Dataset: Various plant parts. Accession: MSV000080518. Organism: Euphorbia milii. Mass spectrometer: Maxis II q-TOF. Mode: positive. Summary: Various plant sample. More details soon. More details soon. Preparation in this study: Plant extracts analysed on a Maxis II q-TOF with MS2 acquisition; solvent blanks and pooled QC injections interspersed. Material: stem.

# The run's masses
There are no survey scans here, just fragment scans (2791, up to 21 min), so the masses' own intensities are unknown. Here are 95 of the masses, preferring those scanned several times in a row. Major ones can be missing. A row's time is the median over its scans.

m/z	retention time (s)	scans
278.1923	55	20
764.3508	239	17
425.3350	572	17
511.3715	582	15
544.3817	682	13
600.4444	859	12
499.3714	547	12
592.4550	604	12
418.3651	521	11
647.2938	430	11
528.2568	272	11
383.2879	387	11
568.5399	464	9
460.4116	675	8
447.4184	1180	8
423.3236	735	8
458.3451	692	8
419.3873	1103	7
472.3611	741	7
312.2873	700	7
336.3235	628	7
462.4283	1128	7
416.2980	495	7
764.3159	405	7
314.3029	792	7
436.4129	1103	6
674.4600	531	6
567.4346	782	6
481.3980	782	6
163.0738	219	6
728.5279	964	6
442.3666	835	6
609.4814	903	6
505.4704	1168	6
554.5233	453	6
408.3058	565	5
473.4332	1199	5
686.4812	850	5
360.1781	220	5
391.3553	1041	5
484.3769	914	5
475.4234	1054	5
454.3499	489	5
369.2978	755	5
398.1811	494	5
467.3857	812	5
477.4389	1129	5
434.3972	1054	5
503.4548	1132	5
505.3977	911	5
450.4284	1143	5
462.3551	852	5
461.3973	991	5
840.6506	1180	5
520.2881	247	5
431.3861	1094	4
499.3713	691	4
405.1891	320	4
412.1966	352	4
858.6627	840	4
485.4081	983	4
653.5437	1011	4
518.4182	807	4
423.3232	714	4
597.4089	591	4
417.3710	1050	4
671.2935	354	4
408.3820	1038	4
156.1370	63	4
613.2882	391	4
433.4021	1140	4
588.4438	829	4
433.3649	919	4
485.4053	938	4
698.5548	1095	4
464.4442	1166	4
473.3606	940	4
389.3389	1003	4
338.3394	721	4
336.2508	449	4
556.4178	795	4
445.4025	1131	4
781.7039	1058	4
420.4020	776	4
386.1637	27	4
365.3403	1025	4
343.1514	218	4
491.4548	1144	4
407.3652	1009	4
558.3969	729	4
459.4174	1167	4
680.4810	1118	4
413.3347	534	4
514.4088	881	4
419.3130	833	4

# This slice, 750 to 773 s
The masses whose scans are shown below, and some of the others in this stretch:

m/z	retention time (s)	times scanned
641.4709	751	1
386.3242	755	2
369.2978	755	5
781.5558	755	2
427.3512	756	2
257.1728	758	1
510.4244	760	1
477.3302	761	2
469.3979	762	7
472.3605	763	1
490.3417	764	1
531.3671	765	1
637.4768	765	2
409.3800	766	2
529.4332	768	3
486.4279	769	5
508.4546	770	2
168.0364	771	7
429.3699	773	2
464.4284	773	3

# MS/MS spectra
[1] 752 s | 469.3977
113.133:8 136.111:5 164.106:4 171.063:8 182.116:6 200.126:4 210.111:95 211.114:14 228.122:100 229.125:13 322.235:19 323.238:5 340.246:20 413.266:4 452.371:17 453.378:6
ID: Ion C27H53N2O4+, likely [M+NH4]+ of C27H49NO4; structure open.
Peaks:
- 452.371 = C27H50NO4+ (NH3 lost)
- 340.246 = C19H34NO4+
- 228.122 = C11H18NO4+
- 210.111 = C11H16NO3+
- 200.126 = C10H18NO3+
- 182.116 = C10H16NO2+
- 171.063 = C8H11O4+
- 164.106 = C10H14NO+
- 136.111 = C9H14N+
- 113.133 = C8H17+

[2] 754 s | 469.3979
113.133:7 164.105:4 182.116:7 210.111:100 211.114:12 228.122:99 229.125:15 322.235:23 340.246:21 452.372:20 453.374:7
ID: Ion C27H53N2O4+, likely [M+NH4]+ of C27H49NO4; structure open.
Peaks:
- 452.372 = C27H50NO4+ (NH3 lost)
- 340.246 = C19H34NO4+
- 228.122 = C11H18NO4+
- 210.111 = C11H16NO3+
- 182.116 = C10H16NO2+
- 164.105 = C10H14NO+
- 113.133 = C8H17+

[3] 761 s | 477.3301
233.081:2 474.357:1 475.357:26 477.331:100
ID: Best ion formula, uncertain: C30H46NaO3+. Another ion of the same compound would help confirm this.

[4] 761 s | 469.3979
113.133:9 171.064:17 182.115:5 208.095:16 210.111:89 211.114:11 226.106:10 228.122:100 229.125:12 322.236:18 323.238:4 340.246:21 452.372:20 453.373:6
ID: Best ion formula, uncertain: C32H53O2+. A better scan would help confirm this. Some main peaks are unassigned, so the spectrum may be mixed.

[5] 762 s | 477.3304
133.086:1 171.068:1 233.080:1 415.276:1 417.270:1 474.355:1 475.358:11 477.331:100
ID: Best ion formula, uncertain: C30H46NaO3+. Another ion of the same compound would help confirm this.

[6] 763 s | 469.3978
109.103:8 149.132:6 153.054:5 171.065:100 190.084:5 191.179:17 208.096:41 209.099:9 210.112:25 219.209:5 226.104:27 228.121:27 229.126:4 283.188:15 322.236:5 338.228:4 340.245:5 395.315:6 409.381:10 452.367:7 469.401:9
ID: Best ion formula, uncertain: C32H53O2+. A better scan would help confirm this. Some main peaks are unassigned, so the spectrum may be mixed.

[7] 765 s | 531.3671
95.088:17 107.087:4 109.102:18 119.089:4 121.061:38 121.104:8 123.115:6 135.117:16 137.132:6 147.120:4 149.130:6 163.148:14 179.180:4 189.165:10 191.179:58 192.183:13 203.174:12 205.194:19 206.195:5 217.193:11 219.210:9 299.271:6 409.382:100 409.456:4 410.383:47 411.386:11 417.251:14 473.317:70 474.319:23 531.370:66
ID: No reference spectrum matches. No formula scored well. Low-mass fragments fit 135.117 C10H15+, 109.102 C8H13+.

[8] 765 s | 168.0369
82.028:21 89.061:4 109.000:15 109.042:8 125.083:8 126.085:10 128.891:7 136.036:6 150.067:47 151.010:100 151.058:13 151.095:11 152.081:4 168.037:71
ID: Best ion formula, uncertain: C4H7N3NaO3+.
Peaks:
- 168.037 = C4H7N3NaO3+ precursor
- 151.010 = C4H4N2NaO3+ (NH3 lost)
- 109.000 = C2H2N2NaO2+ (C2H5NO lost)
- 82.028 = C4H4NO+ (H3N2NaO2 lost)
Possible structures for C4H7N3O3 [M+Na]+ (probability):
- N-(carbamoylcarbamoyl)acetamide, CC(=O)NC(=O)NC(N)=O (0.50)
- not listed (0.50)

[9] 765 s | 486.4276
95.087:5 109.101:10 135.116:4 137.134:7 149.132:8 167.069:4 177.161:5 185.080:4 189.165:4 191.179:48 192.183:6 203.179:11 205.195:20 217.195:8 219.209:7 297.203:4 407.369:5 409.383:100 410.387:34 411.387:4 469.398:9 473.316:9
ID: Ion C32H56NO2+, likely [M+NH4]+ of C32H52O2; structure open. Class: Prenol lipids.
Peaks:
- 469.398 = C32H53O2+ (NH3 lost)
- 409.383 = C30H49+ (C2H7NO2 lost)
- 407.369 = C30H47+
- 219.209 = C16H27+
- 217.195 = C16H25+
- 205.195 = C15H25+
- 203.179 = C15H23+
- 191.179 = C14H23+
- 189.165 = C14H21+
- 149.132 = C11H17+
- 137.134 = C10H17+
- 135.116 = C10H15+
- 109.101 = C8H13+
- 95.087 = C7H11+
Possible structures for C32H52O2 [M+NH4]+ (probability):
- lupeol acetate, C=C(C)C1CCC2(C)CCC3(C)C(CCC4C5(C)CCC(OC(C)=O)C(C)(C)C5CCC43C)C12 (0.19)
- taraxasterol acetate, C=C1CCC2(C)CCC3(C)C(CCC4C5(C)CCC(OC(C)=O)C(C)(C)C5CCC43C)C2C1C (0.12)
- Germanicol acetate, CC(=O)OC1CCC2(C)C(CCC3(C)C2CCC2C4=CC(C)(C)CCC4(C)CCC23C)C1(C)C (0.09)
- not listed (0.60)

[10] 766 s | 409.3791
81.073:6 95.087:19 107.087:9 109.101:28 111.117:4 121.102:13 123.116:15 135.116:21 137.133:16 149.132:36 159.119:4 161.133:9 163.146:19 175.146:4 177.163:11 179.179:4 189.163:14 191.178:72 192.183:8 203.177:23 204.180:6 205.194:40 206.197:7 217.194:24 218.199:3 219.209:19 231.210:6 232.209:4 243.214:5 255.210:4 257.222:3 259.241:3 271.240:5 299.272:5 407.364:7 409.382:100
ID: Best ion formula, uncertain: C30H49+. A better scan would help confirm this.
Peaks:
- 409.382 = C30H49+ precursor
- 299.272 = C22H35+
- 271.240 = C20H31+
- 259.241 = C19H31+
- 255.210 = C19H27+
- 231.210 = C17H27+
- 219.209 = C16H27+
- 217.194 = C16H25+
- 205.194 = C15H25+
- 203.177 = C15H23+
- 191.178 = C14H23+
- 189.163 = C14H21+
- 179.179 = C13H23+
- 177.163 = C13H21+
- 163.146 = C12H19+
- 161.133 = C12H17+
- 149.132 = C11H17+
- 137.133 = C10H17+
- 135.116 = C10H15+
- 123.116 = C9H15+
- 121.102 = C9H13+
- 111.117 = C8H15+
- 109.101 = C8H13+
- 107.087 = C8H11+
- 95.087 = C7H11+

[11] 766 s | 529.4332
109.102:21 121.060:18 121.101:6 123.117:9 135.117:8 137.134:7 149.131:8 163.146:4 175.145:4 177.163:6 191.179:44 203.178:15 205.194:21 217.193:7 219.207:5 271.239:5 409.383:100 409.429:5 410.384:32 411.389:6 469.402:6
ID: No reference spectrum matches. Formula candidates: C33H57N2O3+, score 0.12. Low-mass fragments fit 137.134 C10H17+, 135.117 C10H15+, 109.102 C8H13+.

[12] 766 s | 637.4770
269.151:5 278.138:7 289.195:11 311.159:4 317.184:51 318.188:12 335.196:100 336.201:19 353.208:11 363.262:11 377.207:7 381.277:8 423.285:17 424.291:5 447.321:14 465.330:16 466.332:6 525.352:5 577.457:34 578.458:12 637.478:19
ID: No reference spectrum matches. Formula candidates: C36H65N2O7+, score 0.09. Precursor loses C2H4O2 to 577.457.

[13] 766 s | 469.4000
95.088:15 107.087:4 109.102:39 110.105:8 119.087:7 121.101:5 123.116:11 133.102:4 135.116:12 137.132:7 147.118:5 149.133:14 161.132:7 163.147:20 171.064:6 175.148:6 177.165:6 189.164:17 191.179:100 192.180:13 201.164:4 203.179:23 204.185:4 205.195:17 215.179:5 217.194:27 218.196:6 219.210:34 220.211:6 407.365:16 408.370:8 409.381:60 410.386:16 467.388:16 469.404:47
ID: The ion is C32H53O2+. Class: Prenol lipids.
Peaks:
- 469.404 = C32H53O2+ precursor
- 409.381 = C30H49+ (C2H4O2 lost)
- 407.365 = C30H47+ (C2H6O2 lost)
- 219.210 = C16H27+
- 217.194 = C16H25+
- 215.179 = C16H23+
- 205.195 = C15H25+
- 203.179 = C15H23+
- 201.164 = C15H21+
- 191.179 = C14H23+
- 189.164 = C14H21+
- 177.165 = C13H21+
- 175.148 = C13H19+
- 163.147 = C12H19+
- 161.132 = C12H17+
- 149.133 = C11H17+
- 147.118 = C11H15+
- 137.132 = C10H17+
- 135.116 = C10H15+
- 133.102 = C10H13+
- 123.116 = C9H15+
- 121.101 = C9H13+
- 109.102 = C8H13+
- 107.087 = C8H11+

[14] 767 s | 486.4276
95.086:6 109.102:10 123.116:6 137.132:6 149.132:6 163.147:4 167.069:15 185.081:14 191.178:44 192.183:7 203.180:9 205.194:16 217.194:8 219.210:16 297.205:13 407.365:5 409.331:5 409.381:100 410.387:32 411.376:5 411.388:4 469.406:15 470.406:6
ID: Ion C32H56NO2+, likely [M+NH4]+ of C32H52O2; structure open. Class: Prenol lipids.
Peaks:
- 469.406 = C32H53O2+ (NH3 lost)
- 409.381 = C30H49+ (C2H7NO2 lost)
- 407.365 = C30H47+
- 219.210 = C16H27+
- 217.194 = C16H25+
- 205.194 = C15H25+
- 203.180 = C15H23+
- 191.178 = C14H23+
- 163.147 = C12H19+
- 149.132 = C11H17+
- 137.132 = C10H17+
- 123.116 = C9H15+
- 109.102 = C8H13+
- 95.086 = C7H11+
Possible structures for C32H52O2 [M+NH4]+ (probability):
- lupeol acetate, C=C(C)C1CCC2(C)CCC3(C)C(CCC4C5(C)CCC(OC(C)=O)C(C)(C)C5CCC43C)C12 (0.18)
- taraxasterol acetate, C=C1CCC2(C)CCC3(C)C(CCC4C5(C)CCC(OC(C)=O)C(C)(C)C5CCC43C)C2C1C (0.12)
- Germanicol acetate, CC(=O)OC1CCC2(C)C(CCC3(C)C2CCC2C4=CC(C)(C)CCC4(C)CCC23C)C1(C)C (0.09)
- not listed (0.61)

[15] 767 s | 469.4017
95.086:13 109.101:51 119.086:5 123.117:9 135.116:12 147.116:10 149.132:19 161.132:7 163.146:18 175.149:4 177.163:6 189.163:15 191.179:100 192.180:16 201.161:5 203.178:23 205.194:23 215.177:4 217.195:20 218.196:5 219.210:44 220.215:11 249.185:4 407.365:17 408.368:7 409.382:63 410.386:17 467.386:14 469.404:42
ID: The ion is C32H53O2+. Class: Prenol lipids.
Peaks:
- 469.404 = C32H53O2+ precursor
- 409.382 = C30H49+ (C2H4O2 lost)
- 407.365 = C30H47+ (C2H6O2 lost)
- 249.185 = C16H25O2+
- 219.210 = C16H27+
- 217.195 = C16H25+
- 215.177 = C16H23+
- 205.194 = C15H25+
- 203.178 = C15H23+
- 201.161 = C15H21+
- 191.179 = C14H23+
- 189.163 = C14H21+
- 177.163 = C13H21+
- 175.149 = C13H19+
- 163.146 = C12H19+
- 161.132 = C12H17+
- 149.132 = C11H17+
- 147.116 = C11H15+
- 135.116 = C10H15+
- 123.117 = C9H15+
- 119.086 = C9H11+
- 109.101 = C8H13+
- 95.086 = C7H11+

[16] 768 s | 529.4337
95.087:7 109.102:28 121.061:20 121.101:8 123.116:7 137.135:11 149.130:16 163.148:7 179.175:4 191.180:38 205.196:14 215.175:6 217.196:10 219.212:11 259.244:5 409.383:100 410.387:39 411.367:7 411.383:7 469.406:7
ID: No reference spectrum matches. Formula candidates: C33H57N2O3+, score 0.18. Low-mass fragments fit 109.102 C8H13+, 95.087 C7H11+.

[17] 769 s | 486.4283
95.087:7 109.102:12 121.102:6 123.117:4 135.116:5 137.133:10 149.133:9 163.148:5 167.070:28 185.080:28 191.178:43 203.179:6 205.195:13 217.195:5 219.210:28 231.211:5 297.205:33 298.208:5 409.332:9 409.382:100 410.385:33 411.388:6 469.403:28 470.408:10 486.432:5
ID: Ion C32H56NO2+, likely [M+NH4]+ of C32H52O2; structure open. Class: Prenol lipids.
Peaks:
- 486.432 = C32H56NO2+ precursor
- 469.403 = C32H53O2+ (NH3 lost)
- 409.382 = C30H49+ (C2H7NO2 lost)
- 231.211 = C17H27+
- 219.210 = C16H27+
- 217.195 = C16H25+
- 205.195 = C15H25+
- 203.179 = C15H23+
- 191.178 = C14H23+
- 163.148 = C12H19+
- 149.133 = C11H17+
- 137.133 = C10H17+
- 135.116 = C10H15+
- 123.117 = C9H15+
- 121.102 = C9H13+
- 109.102 = C8H13+
- 95.087 = C7H11+
Possible structures for C32H52O2 [M+NH4]+ (probability):
- lupeol acetate, C=C(C)C1CCC2(C)CCC3(C)C(CCC4C5(C)CCC(OC(C)=O)C(C)(C)C5CCC43C)C12 (0.18)
- taraxasterol acetate, C=C1CCC2(C)CCC3(C)C(CCC4C5(C)CCC(OC(C)=O)C(C)(C)C5CCC43C)C2C1C (0.12)
- Germanicol acetate, CC(=O)OC1CCC2(C)C(CCC3(C)C2CCC2C4=CC(C)(C)CCC4(C)CCC23C)C1(C)C (0.09)
- not listed (0.61)

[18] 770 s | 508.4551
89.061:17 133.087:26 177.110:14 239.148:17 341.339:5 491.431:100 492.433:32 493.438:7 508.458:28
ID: Ion C28H62NO6+, likely [M+NH4]+ of C28H58O6; structure open. Class: Organooxygen compounds.
Peaks:
- 508.458 = C28H62NO6+ precursor
- 491.431 = C28H59O6+ (NH3 lost)
- 239.148 = C10H23O6+
Possible structures for C28H58O6 [M+NH4]+ (probability):
- 2-[2-[2-[2-(2-octadecoxyethoxy)ethoxy]ethoxy]ethoxy]ethanol, CCCCCCCCCCCCCCCCCCOCCOCCOCCOCCOCCO (0.44)
- not listed (0.56)

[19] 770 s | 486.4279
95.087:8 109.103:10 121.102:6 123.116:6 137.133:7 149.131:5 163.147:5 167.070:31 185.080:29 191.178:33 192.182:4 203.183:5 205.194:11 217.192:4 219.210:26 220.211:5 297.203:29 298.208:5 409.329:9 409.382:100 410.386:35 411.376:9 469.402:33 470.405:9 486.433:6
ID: The ion is C32H56NO2+. Class: Prenol lipids.
Peaks:
- 486.433 = C32H56NO2+ precursor
- 469.402 = C32H53O2+ (NH3 lost)
- 409.382 = C30H49+ (C2H7NO2 lost)
- 219.210 = C16H27+
- 217.192 = C16H25+
- 205.194 = C15H25+
- 191.178 = C14H23+
- 163.147 = C12H19+
- 149.131 = C11H17+
- 137.133 = C10H17+
- 123.116 = C9H15+
- 121.102 = C9H13+
- 109.103 = C8H13+

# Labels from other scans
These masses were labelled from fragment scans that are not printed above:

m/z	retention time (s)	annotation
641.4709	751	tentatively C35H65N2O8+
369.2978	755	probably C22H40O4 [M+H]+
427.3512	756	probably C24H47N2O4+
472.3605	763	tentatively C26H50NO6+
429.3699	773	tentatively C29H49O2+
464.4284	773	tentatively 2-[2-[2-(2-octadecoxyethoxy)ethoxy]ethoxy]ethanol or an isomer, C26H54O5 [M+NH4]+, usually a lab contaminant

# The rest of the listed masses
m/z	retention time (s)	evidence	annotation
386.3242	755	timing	probably [M+NH4]+ of the molecule that gives 369.2978 (C22H40O4)
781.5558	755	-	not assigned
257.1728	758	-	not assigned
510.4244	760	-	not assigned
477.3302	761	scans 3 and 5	tentatively C30H46NaO3+
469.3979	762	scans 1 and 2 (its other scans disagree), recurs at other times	probably C27H49NO4 [M+NH4]+ (perhaps background, or a peak's tail)
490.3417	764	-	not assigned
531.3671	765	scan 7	not assigned
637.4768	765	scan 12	not assigned
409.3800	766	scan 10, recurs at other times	tentatively C30H49+ (perhaps background, or a peak's tail)
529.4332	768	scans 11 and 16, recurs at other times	not assigned (perhaps background, or a peak's tail)
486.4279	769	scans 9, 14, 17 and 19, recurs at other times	probably C32H52O2 [M+NH4]+ (perhaps background, or a peak's tail)
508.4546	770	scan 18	probably C28H58O6 [M+NH4]+
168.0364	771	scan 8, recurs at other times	tentatively C4H7N3NaO3+ (perhaps background, or a peak's tail)

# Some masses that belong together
- At 755 s, 2 masses probably come from one molecule, C22H40O4: 369.2978 [M+H]+ and 386.3242 [M+NH4]+.